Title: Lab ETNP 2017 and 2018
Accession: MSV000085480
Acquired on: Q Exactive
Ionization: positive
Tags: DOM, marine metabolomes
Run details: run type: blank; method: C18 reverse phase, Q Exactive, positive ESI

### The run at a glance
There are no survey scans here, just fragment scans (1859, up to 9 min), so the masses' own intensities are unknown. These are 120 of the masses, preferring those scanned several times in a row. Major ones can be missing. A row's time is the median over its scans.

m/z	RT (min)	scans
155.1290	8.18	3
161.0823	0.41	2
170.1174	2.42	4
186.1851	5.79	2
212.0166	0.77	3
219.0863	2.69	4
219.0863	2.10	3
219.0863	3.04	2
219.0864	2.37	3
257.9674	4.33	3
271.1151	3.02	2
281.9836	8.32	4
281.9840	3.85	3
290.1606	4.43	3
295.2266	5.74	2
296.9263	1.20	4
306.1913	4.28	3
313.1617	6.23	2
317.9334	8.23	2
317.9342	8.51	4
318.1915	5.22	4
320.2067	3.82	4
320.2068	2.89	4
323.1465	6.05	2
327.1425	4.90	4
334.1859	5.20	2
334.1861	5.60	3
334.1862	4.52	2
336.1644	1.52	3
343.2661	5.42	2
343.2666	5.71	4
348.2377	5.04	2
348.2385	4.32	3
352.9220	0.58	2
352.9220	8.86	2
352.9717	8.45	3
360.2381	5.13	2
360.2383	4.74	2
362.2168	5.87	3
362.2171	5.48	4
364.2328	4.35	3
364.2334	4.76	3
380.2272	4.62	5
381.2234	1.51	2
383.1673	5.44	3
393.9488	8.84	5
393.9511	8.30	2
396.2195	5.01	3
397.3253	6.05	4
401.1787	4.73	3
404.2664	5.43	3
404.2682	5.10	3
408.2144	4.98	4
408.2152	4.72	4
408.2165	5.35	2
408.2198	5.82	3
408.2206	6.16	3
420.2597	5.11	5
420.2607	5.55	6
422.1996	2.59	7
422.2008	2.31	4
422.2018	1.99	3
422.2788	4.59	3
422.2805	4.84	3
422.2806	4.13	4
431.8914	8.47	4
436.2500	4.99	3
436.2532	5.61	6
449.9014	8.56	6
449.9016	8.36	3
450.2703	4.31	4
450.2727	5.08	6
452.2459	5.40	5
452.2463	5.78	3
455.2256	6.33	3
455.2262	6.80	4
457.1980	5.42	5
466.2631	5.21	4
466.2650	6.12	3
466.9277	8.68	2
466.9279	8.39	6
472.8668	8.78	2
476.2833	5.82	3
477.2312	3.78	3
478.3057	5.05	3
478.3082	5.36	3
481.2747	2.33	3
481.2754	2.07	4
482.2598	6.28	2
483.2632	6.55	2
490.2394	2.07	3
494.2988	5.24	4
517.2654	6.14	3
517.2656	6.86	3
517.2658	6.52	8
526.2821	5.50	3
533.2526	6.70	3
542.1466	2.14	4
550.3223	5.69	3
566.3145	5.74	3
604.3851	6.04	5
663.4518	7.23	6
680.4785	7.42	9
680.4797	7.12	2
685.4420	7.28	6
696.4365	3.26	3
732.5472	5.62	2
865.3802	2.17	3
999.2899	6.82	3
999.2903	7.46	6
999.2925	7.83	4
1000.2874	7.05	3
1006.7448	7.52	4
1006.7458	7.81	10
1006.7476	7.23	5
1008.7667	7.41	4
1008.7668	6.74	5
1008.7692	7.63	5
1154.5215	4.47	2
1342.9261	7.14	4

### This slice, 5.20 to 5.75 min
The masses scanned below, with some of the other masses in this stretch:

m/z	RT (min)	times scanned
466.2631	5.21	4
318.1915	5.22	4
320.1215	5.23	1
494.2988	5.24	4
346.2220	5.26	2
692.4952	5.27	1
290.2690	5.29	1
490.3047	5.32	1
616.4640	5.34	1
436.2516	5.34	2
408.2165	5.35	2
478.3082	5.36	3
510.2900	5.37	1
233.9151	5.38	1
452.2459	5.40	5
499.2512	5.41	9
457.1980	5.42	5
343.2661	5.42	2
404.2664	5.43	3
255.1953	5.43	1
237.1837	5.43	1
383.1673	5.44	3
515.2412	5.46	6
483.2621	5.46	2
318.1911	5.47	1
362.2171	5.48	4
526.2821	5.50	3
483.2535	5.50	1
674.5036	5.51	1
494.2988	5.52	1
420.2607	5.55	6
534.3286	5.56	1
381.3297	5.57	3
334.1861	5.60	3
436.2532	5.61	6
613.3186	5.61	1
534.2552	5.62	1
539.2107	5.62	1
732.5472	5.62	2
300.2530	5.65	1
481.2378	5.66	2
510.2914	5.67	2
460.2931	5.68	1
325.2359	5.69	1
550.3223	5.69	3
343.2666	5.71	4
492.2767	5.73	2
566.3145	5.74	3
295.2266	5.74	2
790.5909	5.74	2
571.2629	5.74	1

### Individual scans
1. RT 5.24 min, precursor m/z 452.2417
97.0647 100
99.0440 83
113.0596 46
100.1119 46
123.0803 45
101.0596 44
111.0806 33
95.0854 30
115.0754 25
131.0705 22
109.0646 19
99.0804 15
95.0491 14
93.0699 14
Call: Low-mass fragments fit 131.0705 C6H11O3+, 115.0754 C6H11O2+, 113.0596 C6H9O2+, 111.0806 C7H11O+, 109.0646 C7H9O+, 101.0596 C5H9O2+, 100.1119 C6H14N+, 99.0804 C6H11O+, 99.0440 C5H7O2+, 97.0647 C6H9O+, 95.0854 C7H11+, 95.0491 C6H7O+, 93.0699 C7H9+. Formula candidates: C20H39NO8P+, score 0.16; C27H34NO5+, score 0.12.

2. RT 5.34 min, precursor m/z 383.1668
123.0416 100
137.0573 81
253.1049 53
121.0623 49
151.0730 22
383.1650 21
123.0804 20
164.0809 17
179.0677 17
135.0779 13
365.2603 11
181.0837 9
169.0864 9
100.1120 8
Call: C17H28NaO8+; most likely C17H28O8 as [M+Na]+. No structure assigned. Estimated probability 0.81.
Fragment ions:
121.0623: C6H10NaO+
123.0416: C5H8NaO2+
135.0779: C7H12NaO+
137.0573: C6H10NaO2+
151.0730: C7H12NaO2+
169.0864: C9H13O3+
179.0677: C8H12NaO3+
181.0837: C8H14NaO3+
253.1049: C11H18NaO5+
383.1650: precursor

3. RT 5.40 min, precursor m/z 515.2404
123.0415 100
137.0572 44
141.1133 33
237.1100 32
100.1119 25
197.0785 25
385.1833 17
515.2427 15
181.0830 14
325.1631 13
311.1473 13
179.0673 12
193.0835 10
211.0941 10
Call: Low-mass fragments fit 141.1133 C6H13N4+, 100.1119 C6H14N+.

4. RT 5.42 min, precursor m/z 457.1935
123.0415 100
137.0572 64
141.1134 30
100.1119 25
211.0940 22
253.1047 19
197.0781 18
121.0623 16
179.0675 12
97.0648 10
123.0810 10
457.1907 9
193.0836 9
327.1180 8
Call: Low-mass fragments fit 141.1134 C6H13N4+, 100.1119 C6H14N+, 97.0648 C6H9O+.

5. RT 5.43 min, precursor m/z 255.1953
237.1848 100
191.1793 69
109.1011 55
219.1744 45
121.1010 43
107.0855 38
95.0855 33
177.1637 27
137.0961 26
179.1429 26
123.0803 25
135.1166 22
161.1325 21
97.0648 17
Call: Ion formula C15H27O3+; adduct and structure open. Estimated probability 1.00.
Fragment ions:
95.0855: C7H11+
97.0648: C6H9O+
107.0855: C8H11+
109.1011: C8H13+
121.1010: C9H13+
135.1166: C10H15+
137.0961: C9H13O+
161.1325: C12H17+
177.1637: C13H21+
179.1429: C12H19O+
191.1793: C14H23+
219.1744: C15H23O+
237.1848: C15H25O2+

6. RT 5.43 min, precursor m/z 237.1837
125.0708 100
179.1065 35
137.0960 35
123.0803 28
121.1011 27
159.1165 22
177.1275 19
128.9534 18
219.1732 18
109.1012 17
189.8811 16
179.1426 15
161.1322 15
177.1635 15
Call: C15H25O2+; most likely C15H24O2 as [M+H]+. No structure assigned. Estimated probability 0.82.
Fragment ions:
109.1012: C8H13+
121.1011: C9H13+
137.0960: C9H13O+
159.1165: C12H15+
161.1322: C12H17+
177.1275: C12H17O+
177.1635: C13H21+
179.1065: C11H15O2+
179.1426: C12H19O+

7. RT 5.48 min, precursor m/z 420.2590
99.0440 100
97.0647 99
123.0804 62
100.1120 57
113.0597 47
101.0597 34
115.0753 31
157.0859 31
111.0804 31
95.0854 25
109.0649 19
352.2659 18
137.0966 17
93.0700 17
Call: Best ion formula, uncertain: C20H38NO8+. Estimated probability 0.79.
Fragment ions:
93.0700: C7H9+
95.0854: C7H11+
97.0647: C6H9O+
99.0440: C5H7O2+
101.0597: C5H9O2+
109.0649: C7H9O+
111.0804: C7H11O+
113.0597: C6H9O2+
115.0753: C6H11O2+
137.0966: C9H13O+
157.0859: C8H13O3+

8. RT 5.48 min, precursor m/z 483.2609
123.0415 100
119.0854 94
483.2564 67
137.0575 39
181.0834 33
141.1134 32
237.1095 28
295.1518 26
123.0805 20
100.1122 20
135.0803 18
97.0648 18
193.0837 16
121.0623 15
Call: Low-mass fragments fit 141.1134 C6H13N4+, 135.0803 C9H11O+, 119.0854 C9H11+, 100.1122 C6H14N+, 97.0648 C6H9O+.

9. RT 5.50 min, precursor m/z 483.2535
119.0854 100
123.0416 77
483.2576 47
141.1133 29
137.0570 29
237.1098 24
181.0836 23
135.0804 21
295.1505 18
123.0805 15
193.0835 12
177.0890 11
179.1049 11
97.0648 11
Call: Low-mass fragments fit 141.1133 C6H13N4+, 135.0804 C9H11O+, 119.0854 C9H11+, 97.0648 C6H9O+. Formula candidates: C25H35N6O2S+, score 0.12.

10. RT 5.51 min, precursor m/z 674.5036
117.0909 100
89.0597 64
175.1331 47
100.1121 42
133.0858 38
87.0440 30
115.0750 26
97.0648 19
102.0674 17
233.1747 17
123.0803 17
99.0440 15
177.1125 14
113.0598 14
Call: Ion formula C33H72NO12+; adduct and structure open. Estimated probability 0.96. Likely class: Organooxygen compounds.
Fragment ions:
87.0440: C4H7O2+
89.0597: C4H9O2+
97.0648: C6H9O+
99.0440: C5H7O2+
113.0598: C6H9O2+
115.0750: C6H11O2+
117.0909: C6H13O2+
133.0858: C6H13O3+
175.1331: C9H19O3+
177.1125: C8H17O4+
233.1747: C12H25O4+

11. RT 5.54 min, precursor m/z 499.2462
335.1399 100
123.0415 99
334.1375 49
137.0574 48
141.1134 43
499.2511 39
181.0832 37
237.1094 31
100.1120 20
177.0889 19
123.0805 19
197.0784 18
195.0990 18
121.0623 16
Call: Low-mass fragments fit 141.1134 C6H13N4+, 100.1120 C6H14N+.

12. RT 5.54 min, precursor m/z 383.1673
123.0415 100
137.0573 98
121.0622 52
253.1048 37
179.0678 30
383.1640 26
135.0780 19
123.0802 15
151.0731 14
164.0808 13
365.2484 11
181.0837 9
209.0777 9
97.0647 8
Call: C17H28NaO8+; most likely C17H28O8 as [M+Na]+. No structure assigned. Estimated probability 0.80.
Fragment ions:
97.0647: C6H9O+
121.0622: C6H10NaO+
123.0415: C5H8NaO2+
135.0780: C7H12NaO+
137.0573: C6H10NaO2+
151.0731: C7H12NaO2+
179.0678: C8H12NaO3+
181.0837: C8H14NaO3+
209.0777: C9H14NaO4+
253.1048: C11H18NaO5+
383.1640: precursor

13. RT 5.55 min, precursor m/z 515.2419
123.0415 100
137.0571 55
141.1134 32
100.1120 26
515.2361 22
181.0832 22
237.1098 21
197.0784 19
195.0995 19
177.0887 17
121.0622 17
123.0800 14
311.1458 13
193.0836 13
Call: Low-mass fragments fit 141.1134 C6H13N4+, 100.1120 C6H14N+.

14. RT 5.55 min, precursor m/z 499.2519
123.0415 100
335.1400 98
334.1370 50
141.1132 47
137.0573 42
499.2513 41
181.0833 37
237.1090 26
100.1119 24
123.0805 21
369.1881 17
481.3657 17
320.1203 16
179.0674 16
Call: C23H40NaO10+; most likely C23H40O10 as [M+Na]+. No structure assigned. A better scan would help confirm this. Estimated probability 0.71.
Fragment ions:
123.0415: C5H8NaO2+
137.0573: C6H10NaO2+
179.0674: C8H12NaO3+
181.0833: C8H14NaO3+
237.1090: C11H18NaO4+
369.1881: C17H30NaO7+
499.2513: precursor

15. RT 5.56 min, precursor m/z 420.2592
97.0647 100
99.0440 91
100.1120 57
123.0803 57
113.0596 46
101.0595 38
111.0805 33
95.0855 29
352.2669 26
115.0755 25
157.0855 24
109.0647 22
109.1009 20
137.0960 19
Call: Best ion formula, uncertain: C20H38NO8+. Estimated probability 0.79.
Fragment ions:
95.0855: C7H11+
97.0647: C6H9O+
99.0440: C5H7O2+
101.0595: C5H9O2+
109.0647: C7H9O+
109.1009: C8H13+
111.0805: C7H11O+
113.0596: C6H9O2+
115.0755: C6H11O2+
137.0960: C9H13O+
157.0855: C8H13O3+

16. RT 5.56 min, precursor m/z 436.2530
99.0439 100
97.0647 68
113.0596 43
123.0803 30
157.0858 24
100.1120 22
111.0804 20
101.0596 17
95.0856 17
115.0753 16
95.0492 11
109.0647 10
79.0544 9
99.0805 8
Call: Best ion formula, uncertain: C20H38NO9+. Estimated probability 0.87.
Fragment ions:
79.0544: C6H7+
95.0492: C6H7O+
95.0856: C7H11+
97.0647: C6H9O+
99.0439: C5H7O2+
99.0805: C6H11O+
101.0596: C5H9O2+
109.0647: C7H9O+
111.0804: C7H11O+
113.0596: C6H9O2+
115.0753: C6H11O2+
157.0858: C8H13O3+

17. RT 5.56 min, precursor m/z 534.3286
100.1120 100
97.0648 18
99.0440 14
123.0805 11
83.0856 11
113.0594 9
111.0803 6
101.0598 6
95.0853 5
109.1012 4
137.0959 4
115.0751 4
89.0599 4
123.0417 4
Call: Low-mass fragments fit 113.0594 C6H9O2+, 111.0803 C7H11O+, 101.0598 C5H9O2+, 100.1120 C6H14N+, 99.0440 C5H7O2+, 97.0648 C6H9O+, 83.0856 C6H11+. Formula candidates: C26H48NO10+, score 0.42.

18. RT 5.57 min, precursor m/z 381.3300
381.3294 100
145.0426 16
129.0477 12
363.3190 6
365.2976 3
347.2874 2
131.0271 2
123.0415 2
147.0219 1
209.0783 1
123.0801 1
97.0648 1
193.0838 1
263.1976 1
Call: Losses from the precursor: H2O to 363.3190. Low-mass fragments fit 97.0648 C6H9O+.

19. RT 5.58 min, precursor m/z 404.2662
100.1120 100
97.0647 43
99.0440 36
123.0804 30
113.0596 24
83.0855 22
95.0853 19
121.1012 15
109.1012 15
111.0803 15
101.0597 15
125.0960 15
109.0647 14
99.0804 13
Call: Low-mass fragments fit 125.0960 C8H13O+, 121.1012 C9H13+, 113.0596 C6H9O2+, 111.0803 C7H11O+, 109.1012 C8H13+, 109.0647 C7H9O+, 101.0597 C5H9O2+, 100.1120 C6H14N+, 99.0804 C6H11O+, 99.0440 C5H7O2+, 97.0647 C6H9O+, 95.0853 C7H11+, 83.0855 C6H11+.

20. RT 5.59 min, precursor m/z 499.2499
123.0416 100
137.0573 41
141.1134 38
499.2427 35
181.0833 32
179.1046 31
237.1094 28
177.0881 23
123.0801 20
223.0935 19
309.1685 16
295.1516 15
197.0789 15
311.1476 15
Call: Best ion formula, uncertain: C23H40NaO10+. A better scan would help confirm this. Estimated probability 0.69.
Fragment ions:
123.0416: C5H8NaO2+
137.0573: C6H10NaO2+
177.0881: C9H14NaO2+
179.1046: C9H16NaO2+
181.0833: C8H14NaO3+
197.0789: C8H14NaO4+
223.0935: C10H16NaO4+
237.1094: C11H18NaO4+
295.1516: C14H24NaO5+
309.1685: C15H26NaO5+
311.1476: C14H24NaO6+

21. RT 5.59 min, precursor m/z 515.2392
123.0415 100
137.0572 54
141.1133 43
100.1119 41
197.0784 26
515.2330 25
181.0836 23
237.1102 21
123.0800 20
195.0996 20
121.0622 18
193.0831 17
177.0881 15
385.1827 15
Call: Low-mass fragments fit 141.1133 C6H13N4+, 100.1119 C6H14N+.

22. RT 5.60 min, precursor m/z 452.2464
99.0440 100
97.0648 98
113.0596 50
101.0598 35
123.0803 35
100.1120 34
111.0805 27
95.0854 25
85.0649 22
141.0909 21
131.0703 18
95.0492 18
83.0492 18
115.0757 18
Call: Formula candidates: C24H38NO5S+, score 0.87. Under C24H38NO5S+: fragments: 141.0909 C8H13O2+, 131.0703 C6H11O3+, 115.0757 C6H11O2+, 113.0596 C6H9O2+, 111.0805 C7H11O+, 101.0598 C5H9O2+, 100.1120 C6H14N+, 99.0440 C5H7O2+, 97.0648 C6H9O+, 95.0854 C7H11+, 95.0492 C6H7O+, 85.0649 C5H9O+, 83.0492 C5H7O+.

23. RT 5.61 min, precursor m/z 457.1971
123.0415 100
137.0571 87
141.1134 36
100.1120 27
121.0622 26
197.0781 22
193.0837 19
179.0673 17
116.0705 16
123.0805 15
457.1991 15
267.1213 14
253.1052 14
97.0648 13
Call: Low-mass fragments fit 141.1134 C6H13N4+, 116.0705 C5H10NO2+, 100.1120 C6H14N+, 97.0648 C6H9O+.

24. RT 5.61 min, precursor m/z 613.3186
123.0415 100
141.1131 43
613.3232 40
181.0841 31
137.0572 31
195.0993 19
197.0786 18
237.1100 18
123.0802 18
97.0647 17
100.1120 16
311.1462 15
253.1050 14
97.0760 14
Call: Low-mass fragments fit 141.1131 C6H13N4+, 100.1120 C6H14N+, 97.0760 C5H9N2+, 97.0647 C6H9O+.

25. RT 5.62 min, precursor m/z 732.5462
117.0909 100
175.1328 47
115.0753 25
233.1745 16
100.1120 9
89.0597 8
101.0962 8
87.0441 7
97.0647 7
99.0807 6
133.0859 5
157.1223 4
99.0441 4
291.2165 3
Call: [M+NH4]+ of C36H74O13; best candidate, uncertain: PPG (12), CC(O)COC(C)COC(C)COC(C)COC(C)COC(C)COC(C)COC(C)COC(C)COC(C)COC(C)COC(C)CO. Estimated probability 0.68. Likely class: Organooxygen compounds.
Fragment ions:
87.0441: C4H7O2+
89.0597: C4H9O2+
97.0647: C6H9O+
99.0807: C6H11O+
101.0962: C6H13O+
115.0753: C6H11O2+
117.0909: C6H13O2+
133.0859: C6H13O3+
157.1223: C9H17O2+
175.1328: C9H19O3+
233.1745: C12H25O4+
Candidates for C36H74O13 [M+NH4]+, with the chance of each:
PPG (12), CC(O)COC(C)COC(C)COC(C)COC(C)COC(C)COC(C)COC(C)COC(C)COC(C)COC(C)COC(C)CO, p=68%
OCCCOCCCOCCCOCCCOCCCOCCCOCCCOCCCOCCCOCCCOCCCOCCCO, p=5%
none of these, p=27%

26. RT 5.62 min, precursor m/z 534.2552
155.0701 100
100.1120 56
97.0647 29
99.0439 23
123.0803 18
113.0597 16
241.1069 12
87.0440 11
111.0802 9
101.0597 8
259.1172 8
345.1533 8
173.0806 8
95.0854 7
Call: Ion formula C24H40NO12+; adduct and structure open. Estimated probability 0.97.
Fragment ions:
87.0440: C4H7O2+
95.0854: C7H11+
97.0647: C6H9O+
99.0439: C5H7O2+
101.0597: C5H9O2+
111.0802: C7H11O+
113.0597: C6H9O2+
155.0701: C8H11O3+
173.0806: C8H13O4+
241.1069: C12H17O5+
259.1172: C12H19O6+
345.1533: C16H25O8+

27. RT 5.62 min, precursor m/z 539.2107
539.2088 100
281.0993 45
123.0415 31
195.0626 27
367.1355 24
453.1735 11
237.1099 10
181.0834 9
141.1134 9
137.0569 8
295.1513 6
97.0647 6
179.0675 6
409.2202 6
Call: Ion formula C24H36NaO12+; adduct and structure open. Another ion of the same compound would help confirm this. Estimated probability 0.95.
Fragment ions:
97.0647: C6H9O+
123.0415: C5H8NaO2+
137.0569: C6H10NaO2+
179.0675: C8H12NaO3+
181.0834: C8H14NaO3+
195.0626: C8H12NaO4+
237.1099: C11H18NaO4+
281.0993: C12H18NaO6+
295.1513: C14H24NaO5+
367.1355: C16H24NaO8+
409.2202: C20H34NaO7+
453.1735: C20H30NaO10+
539.2088: precursor

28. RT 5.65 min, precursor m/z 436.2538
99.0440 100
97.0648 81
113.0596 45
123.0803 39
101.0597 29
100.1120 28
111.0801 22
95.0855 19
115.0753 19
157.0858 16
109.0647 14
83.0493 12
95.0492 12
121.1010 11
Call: Best ion formula, uncertain: C20H38NO9+. Estimated probability 0.87.
Fragment ions:
83.0493: C5H7O+
95.0492: C6H7O+
95.0855: C7H11+
97.0648: C6H9O+
99.0440: C5H7O2+
101.0597: C5H9O2+
109.0647: C7H9O+
111.0801: C7H11O+
113.0596: C6H9O2+
115.0753: C6H11O2+
121.1010: C9H13+
157.0858: C8H13O3+

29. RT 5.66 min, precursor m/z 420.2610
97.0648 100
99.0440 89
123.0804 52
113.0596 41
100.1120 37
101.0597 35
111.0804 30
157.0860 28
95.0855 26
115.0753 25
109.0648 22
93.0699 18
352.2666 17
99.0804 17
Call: Best ion formula, uncertain: C20H38NO8+. A better scan would help confirm this. Estimated probability 0.65.
Fragment ions:
93.0699: C7H9+
95.0855: C7H11+
97.0648: C6H9O+
99.0440: C5H7O2+
99.0804: C6H11O+
101.0597: C5H9O2+
109.0648: C7H9O+
111.0804: C7H11O+
113.0596: C6H9O2+
115.0753: C6H11O2+
157.0860: C8H13O3+

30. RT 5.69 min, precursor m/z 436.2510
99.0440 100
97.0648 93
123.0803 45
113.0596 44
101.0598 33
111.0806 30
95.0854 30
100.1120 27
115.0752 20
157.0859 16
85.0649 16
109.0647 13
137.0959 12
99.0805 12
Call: Formula candidates: C24H38NO4S+, score 0.80. If right, neutral C24H37NO4S, [M+H]+. Under C24H38NO4S+: fragments: 157.0859 C8H13O3+, 137.0959 C9H13O+, 115.0752 C6H11O2+, 113.0596 C6H9O2+, 111.0806 C7H11O+, 109.0647 C7H9O+, 101.0598 C5H9O2+, 100.1120 C6H14N+, 99.0805 C6H11O+, 99.0440 C5H7O2+, 97.0648 C6H9O+, 95.0854 C7H11+, 85.0649 C5H9O+.

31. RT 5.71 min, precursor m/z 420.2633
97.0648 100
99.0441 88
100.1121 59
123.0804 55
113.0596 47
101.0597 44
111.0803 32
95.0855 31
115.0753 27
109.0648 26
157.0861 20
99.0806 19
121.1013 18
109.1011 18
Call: Low-mass fragments fit 157.0861 C8H13O3+, 121.1013 C9H13+, 115.0753 C6H11O2+, 113.0596 C6H9O2+, 111.0803 C7H11O+, 109.1011 C8H13+, 109.0648 C7H9O+, 101.0597 C5H9O2+, 100.1121 C6H14N+, 99.0806 C6H11O+, 99.0441 C5H7O2+, 97.0648 C6H9O+, 95.0855 C7H11+.

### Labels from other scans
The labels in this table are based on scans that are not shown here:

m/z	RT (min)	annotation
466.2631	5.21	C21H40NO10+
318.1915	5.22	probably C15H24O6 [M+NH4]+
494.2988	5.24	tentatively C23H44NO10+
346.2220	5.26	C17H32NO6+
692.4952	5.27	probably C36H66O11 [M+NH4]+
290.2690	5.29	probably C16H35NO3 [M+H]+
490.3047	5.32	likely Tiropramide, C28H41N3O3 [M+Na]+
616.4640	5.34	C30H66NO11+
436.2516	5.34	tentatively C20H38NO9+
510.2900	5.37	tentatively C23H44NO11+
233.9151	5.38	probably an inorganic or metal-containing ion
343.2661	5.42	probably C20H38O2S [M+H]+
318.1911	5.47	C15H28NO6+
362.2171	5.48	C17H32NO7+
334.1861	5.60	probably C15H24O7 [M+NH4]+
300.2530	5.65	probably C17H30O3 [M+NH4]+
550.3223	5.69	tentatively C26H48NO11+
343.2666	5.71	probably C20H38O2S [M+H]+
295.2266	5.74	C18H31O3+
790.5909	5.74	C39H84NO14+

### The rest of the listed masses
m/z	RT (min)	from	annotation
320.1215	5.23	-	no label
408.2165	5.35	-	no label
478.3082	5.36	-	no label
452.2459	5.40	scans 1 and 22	no label
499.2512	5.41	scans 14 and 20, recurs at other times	probably C23H40O10 [M+Na]+ (perhaps background, or a peak's tail)
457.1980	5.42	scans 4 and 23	no label
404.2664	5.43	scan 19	no label
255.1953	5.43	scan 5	C15H27O3+
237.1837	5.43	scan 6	probably C15H24O2 [M+H]+
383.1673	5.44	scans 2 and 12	probably C17H28O8 [M+Na]+
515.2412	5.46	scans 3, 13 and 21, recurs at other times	no label (perhaps background, or a peak's tail)
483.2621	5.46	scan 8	no label
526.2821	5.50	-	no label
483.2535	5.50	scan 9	no label
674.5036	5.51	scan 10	C33H72NO12+
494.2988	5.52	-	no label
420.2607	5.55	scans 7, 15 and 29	tentatively C20H38NO8+
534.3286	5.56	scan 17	no label
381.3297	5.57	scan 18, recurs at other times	no label (perhaps background, or a peak's tail)
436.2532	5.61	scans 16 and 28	tentatively C20H38NO9+
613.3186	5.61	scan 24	no label
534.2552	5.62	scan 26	C24H40NO12+
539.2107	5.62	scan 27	probably C24H36NaO12+
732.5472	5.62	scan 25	tentatively PPG (12), C36H74O13 [M+NH4]+, usually a lab contaminant
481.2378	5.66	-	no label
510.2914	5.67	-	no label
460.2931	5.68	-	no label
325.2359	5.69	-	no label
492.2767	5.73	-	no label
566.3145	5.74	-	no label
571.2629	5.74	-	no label